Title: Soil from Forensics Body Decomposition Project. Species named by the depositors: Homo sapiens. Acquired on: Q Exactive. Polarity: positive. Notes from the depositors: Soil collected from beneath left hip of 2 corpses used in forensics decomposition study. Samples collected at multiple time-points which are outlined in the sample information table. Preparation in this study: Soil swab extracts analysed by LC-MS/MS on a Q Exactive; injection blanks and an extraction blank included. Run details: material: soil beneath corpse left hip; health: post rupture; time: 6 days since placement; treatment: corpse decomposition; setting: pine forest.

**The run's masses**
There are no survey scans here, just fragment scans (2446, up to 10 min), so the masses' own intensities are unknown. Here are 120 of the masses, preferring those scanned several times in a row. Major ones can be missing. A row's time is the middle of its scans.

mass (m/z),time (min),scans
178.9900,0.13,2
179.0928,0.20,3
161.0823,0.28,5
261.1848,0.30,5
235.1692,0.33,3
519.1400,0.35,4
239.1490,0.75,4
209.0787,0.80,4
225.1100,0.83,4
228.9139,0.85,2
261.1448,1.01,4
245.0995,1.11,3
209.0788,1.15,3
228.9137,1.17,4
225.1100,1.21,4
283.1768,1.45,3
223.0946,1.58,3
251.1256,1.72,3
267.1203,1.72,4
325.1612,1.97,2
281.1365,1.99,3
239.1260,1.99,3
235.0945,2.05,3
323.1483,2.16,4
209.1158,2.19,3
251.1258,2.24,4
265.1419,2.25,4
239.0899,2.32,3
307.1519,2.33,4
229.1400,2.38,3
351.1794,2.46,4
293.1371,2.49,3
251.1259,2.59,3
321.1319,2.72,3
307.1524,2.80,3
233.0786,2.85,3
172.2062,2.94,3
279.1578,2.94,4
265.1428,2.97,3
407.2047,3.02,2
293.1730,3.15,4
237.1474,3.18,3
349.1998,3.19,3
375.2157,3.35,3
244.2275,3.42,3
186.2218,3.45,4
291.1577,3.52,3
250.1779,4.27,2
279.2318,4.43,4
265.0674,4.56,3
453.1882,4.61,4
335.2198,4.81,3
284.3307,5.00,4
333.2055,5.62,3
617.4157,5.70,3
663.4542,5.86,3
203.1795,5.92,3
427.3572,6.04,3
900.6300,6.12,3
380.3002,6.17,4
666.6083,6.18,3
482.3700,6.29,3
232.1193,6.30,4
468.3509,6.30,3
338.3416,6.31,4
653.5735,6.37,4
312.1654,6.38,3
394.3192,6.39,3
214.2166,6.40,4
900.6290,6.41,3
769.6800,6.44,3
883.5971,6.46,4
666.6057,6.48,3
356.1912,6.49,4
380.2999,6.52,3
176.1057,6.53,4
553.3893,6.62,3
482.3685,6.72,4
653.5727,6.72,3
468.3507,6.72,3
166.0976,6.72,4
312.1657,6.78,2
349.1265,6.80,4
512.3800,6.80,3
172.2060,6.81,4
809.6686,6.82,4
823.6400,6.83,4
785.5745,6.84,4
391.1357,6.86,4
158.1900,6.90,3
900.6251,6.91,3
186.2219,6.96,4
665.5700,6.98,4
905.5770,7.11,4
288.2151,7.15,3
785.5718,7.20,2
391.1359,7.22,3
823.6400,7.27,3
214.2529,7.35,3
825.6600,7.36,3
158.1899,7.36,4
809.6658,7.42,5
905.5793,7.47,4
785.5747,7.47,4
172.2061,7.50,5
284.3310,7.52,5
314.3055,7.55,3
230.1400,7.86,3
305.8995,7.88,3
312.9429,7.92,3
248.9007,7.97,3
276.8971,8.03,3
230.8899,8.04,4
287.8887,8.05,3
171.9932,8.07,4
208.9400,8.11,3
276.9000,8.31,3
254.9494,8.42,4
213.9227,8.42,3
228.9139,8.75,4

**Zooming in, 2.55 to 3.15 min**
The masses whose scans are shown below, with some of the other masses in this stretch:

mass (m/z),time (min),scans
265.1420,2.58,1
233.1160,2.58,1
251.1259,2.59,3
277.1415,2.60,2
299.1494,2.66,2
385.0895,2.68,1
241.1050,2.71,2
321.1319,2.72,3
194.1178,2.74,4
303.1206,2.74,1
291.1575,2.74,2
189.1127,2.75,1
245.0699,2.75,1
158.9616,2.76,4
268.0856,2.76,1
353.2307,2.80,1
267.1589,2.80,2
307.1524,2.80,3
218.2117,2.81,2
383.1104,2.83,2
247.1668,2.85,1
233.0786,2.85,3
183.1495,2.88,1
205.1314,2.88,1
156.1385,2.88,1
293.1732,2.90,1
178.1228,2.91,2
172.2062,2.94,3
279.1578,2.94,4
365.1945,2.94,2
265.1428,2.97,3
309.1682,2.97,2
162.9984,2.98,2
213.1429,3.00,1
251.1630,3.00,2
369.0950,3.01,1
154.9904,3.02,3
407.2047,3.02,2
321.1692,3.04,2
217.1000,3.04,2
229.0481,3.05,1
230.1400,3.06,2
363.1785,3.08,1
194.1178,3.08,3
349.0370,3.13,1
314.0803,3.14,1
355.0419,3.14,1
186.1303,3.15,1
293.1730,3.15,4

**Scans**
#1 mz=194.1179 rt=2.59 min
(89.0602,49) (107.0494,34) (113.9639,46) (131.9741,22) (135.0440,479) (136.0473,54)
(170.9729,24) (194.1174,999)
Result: Composition C11H16NO2+; not identified further.
Annotated peaks: 107.0494 C7H7O+ loss of C4H9NO; 135.0440 C8H7O2+ loss of C3H9N; 194.1174 C11H16NO2+ precursor

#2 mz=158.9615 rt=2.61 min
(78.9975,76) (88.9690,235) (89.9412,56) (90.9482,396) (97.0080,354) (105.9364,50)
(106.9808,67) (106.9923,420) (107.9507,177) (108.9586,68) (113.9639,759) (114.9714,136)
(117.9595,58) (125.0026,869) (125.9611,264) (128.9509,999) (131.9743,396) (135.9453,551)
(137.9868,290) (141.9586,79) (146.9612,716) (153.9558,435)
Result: Reads as salt cluster ion.

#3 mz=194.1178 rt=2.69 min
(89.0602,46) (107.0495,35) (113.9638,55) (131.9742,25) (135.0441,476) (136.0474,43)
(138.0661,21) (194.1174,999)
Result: Composition C11H16NO2+; not identified further.
Annotated peaks: 107.0495 C7H7O+ loss of C4H9NO; 135.0441 C8H7O2+ loss of C3H9N; 194.1174 C11H16NO2+ precursor

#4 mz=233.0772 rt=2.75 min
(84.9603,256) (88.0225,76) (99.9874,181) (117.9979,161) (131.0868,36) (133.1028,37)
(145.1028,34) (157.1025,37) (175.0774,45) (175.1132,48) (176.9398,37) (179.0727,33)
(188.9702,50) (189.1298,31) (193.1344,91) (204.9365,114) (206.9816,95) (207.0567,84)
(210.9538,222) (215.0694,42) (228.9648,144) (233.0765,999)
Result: Small ions: 157.1025 C12H13+, 131.0868 C10H11+.

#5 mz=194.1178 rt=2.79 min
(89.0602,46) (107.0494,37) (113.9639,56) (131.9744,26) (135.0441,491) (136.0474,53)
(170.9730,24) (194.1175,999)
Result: Composition C11H16NO2+; not identified further.
Annotated peaks: 107.0494 C7H7O+ loss of C4H9NO; 135.0441 C8H7O2+ loss of C3H9N; 194.1175 C11H16NO2+ precursor

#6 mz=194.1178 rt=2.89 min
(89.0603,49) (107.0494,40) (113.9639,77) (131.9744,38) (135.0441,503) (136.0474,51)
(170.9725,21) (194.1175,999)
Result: Composition C11H16NO2+; not identified further.
Annotated peaks: 107.0494 C7H7O+ loss of C4H9NO; 135.0441 C8H7O2+ loss of C3H9N; 194.1175 C11H16NO2+ precursor

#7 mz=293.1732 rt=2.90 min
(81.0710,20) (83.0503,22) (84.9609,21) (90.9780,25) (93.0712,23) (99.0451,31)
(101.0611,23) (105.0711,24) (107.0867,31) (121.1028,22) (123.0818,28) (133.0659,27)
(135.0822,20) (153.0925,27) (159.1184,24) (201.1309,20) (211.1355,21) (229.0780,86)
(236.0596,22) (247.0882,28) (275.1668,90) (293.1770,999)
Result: Small ions: 107.0867 C8H11+, 99.0451 C5H7O2+, 83.0503 C5H7O+, 81.0710 C6H9+.

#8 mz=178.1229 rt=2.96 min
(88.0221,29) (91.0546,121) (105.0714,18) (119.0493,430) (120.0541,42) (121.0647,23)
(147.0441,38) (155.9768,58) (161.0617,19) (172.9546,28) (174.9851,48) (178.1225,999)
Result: Composition C11H16NO+; not identified further.
Annotated peaks: 91.0546 C7H7+ loss of C4H9NO; 119.0493 C8H7O+ loss of C3H9N; 121.0647 C8H9O+ loss of C3H7N; 178.1225 C11H16NO+ precursor

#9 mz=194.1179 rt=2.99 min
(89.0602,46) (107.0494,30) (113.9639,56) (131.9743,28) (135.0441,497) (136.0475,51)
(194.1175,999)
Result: Composition C11H16NO2+; not identified further.
Annotated peaks: 107.0494 C7H7O+ loss of C4H9NO; 135.0441 C8H7O2+ loss of C3H9N; 194.1175 C11H16NO2+ precursor

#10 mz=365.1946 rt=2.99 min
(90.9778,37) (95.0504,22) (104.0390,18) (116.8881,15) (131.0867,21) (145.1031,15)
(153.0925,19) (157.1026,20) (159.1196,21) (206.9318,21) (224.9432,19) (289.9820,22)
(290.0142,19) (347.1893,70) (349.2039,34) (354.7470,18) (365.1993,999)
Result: Best ion formula, uncertain: C20H29O6+. This scan alone may not settle the call.

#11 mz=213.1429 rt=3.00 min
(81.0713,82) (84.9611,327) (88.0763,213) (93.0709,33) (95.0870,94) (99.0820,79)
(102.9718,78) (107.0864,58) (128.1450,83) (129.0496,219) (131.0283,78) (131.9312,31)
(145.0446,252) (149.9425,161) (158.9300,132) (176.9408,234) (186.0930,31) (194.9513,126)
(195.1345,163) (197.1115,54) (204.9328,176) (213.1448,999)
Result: Small ions: 107.0864 C8H11+, 93.0709 C7H9+.

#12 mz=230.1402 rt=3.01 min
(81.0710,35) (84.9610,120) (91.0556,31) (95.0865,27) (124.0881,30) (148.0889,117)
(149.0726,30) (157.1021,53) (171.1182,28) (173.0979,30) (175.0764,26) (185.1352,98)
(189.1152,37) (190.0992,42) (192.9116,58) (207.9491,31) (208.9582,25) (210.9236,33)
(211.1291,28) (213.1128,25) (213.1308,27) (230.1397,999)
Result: Best ion formula, uncertain: C12H16N5+. Another ion of the same compound would help confirm this.

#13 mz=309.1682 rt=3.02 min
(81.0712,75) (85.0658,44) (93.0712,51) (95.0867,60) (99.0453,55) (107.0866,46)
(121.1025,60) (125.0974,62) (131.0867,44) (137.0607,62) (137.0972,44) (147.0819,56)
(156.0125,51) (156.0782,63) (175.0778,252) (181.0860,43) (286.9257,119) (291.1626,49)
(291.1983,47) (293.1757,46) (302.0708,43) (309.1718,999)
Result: Best ion formula, uncertain: C17H25O5+. The call may need more than this one scan.

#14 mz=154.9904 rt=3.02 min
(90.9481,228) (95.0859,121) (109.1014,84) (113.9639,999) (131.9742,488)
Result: Probably not a sample metabolite as such: iron adduct ion, FeC4H7N2O+.

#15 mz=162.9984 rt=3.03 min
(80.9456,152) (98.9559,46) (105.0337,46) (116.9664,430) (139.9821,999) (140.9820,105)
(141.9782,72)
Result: Reads as inorganic or metal-containing ion.

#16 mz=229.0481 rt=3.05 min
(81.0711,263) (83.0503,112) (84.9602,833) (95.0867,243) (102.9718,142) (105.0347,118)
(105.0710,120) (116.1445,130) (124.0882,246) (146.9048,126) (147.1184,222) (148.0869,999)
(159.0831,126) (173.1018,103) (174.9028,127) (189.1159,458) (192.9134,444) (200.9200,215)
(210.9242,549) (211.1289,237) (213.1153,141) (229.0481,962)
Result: Small ions: 148.0869 C8H10N3+, 105.0710 C8H9+, 83.0503 C5H7O+.

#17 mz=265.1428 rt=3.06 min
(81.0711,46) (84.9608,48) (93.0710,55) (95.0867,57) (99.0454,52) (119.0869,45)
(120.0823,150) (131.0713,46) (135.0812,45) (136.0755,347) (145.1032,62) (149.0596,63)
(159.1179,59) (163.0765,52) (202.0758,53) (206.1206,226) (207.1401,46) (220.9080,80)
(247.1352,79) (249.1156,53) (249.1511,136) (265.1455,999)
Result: Small ions: 159.1179 C12H15+, 135.0812 C9H11O+, 131.0713 C6H11O3+, 95.0867 C7H11+, 93.0710 C7H9+, 81.0711 C6H9+.

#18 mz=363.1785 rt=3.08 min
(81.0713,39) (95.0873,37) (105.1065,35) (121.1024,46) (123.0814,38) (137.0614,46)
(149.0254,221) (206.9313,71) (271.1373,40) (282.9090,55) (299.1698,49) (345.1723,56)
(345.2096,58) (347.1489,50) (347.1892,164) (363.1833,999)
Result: Best ion formula, uncertain: C20H27O6+. The call may need more than this one scan.

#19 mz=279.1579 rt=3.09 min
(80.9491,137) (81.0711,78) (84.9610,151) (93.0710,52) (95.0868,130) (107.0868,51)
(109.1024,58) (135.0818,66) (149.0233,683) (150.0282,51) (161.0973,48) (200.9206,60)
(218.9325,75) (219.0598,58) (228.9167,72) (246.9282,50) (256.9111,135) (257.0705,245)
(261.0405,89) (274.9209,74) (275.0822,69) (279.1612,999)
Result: Best ion formula, uncertain: C16H23O4+.

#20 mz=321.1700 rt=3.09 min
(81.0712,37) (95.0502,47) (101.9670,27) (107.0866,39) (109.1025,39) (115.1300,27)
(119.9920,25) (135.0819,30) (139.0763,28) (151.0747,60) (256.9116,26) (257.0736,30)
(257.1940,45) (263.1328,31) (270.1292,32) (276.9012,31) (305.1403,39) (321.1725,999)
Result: Best ion formula, uncertain: C18H25O5+.

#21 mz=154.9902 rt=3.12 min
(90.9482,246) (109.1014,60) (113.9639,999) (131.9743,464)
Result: Probably not a sample metabolite as such: iron adduct ion, FeC4H7N2O+.

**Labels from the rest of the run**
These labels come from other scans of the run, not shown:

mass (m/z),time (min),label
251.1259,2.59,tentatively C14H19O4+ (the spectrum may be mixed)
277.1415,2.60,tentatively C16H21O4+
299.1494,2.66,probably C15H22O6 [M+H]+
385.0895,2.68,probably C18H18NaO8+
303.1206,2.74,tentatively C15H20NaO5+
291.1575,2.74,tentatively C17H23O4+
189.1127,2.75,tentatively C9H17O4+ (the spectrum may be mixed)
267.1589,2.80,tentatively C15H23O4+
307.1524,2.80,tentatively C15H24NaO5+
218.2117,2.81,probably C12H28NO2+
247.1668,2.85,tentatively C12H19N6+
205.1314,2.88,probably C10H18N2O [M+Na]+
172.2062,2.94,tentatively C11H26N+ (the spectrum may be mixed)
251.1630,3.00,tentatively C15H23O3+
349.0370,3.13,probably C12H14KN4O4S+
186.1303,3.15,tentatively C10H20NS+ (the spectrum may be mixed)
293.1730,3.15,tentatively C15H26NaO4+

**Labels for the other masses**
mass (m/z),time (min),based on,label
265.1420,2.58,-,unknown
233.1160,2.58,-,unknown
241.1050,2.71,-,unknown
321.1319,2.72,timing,probably [M+Na]+ of the molecule that gives 299.1494 (C15H22O6)
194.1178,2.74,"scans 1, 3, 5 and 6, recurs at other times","C11H16NO2+ (perhaps background, or a peak's tail)"
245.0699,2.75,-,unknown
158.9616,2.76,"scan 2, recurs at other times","probably a salt cluster ion (perhaps background, or a peak's tail)"
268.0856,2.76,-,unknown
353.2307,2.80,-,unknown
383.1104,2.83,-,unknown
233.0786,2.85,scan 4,unknown
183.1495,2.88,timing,probably [M+H]+ of the molecule that gives 205.1314 (C10H18N2O)
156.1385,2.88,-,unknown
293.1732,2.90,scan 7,unknown
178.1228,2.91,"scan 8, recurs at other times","C11H16NO+ (perhaps background, or a peak's tail)"
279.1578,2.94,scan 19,tentatively C16H23O4+
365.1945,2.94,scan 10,tentatively C20H29O6+
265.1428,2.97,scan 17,unknown
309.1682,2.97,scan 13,tentatively C17H25O5+
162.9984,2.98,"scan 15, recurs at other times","probably an inorganic or metal-containing ion (perhaps background, or a peak's tail)"
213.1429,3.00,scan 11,unknown
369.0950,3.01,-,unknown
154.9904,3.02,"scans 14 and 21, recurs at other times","probably an iron adduct ion (perhaps background, or a peak's tail)"
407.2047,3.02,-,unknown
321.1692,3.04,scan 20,tentatively C18H25O5+
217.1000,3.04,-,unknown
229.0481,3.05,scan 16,unknown
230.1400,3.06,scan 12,tentatively C12H16N5+
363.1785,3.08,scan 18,tentatively C20H27O6+
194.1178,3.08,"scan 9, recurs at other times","C11H16NO2+ (perhaps background, or a peak's tail)"
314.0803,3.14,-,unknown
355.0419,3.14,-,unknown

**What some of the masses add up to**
- At 2.66 min, 2 masses probably come from one molecule, C15H22O6: 299.1494 [M+H]+ and 321.1319 [M+Na]+.
- At 2.88 min, 2 masses probably come from one molecule, C10H18N2O: 205.1314 [M+Na]+ and 183.1495 [M+H]+.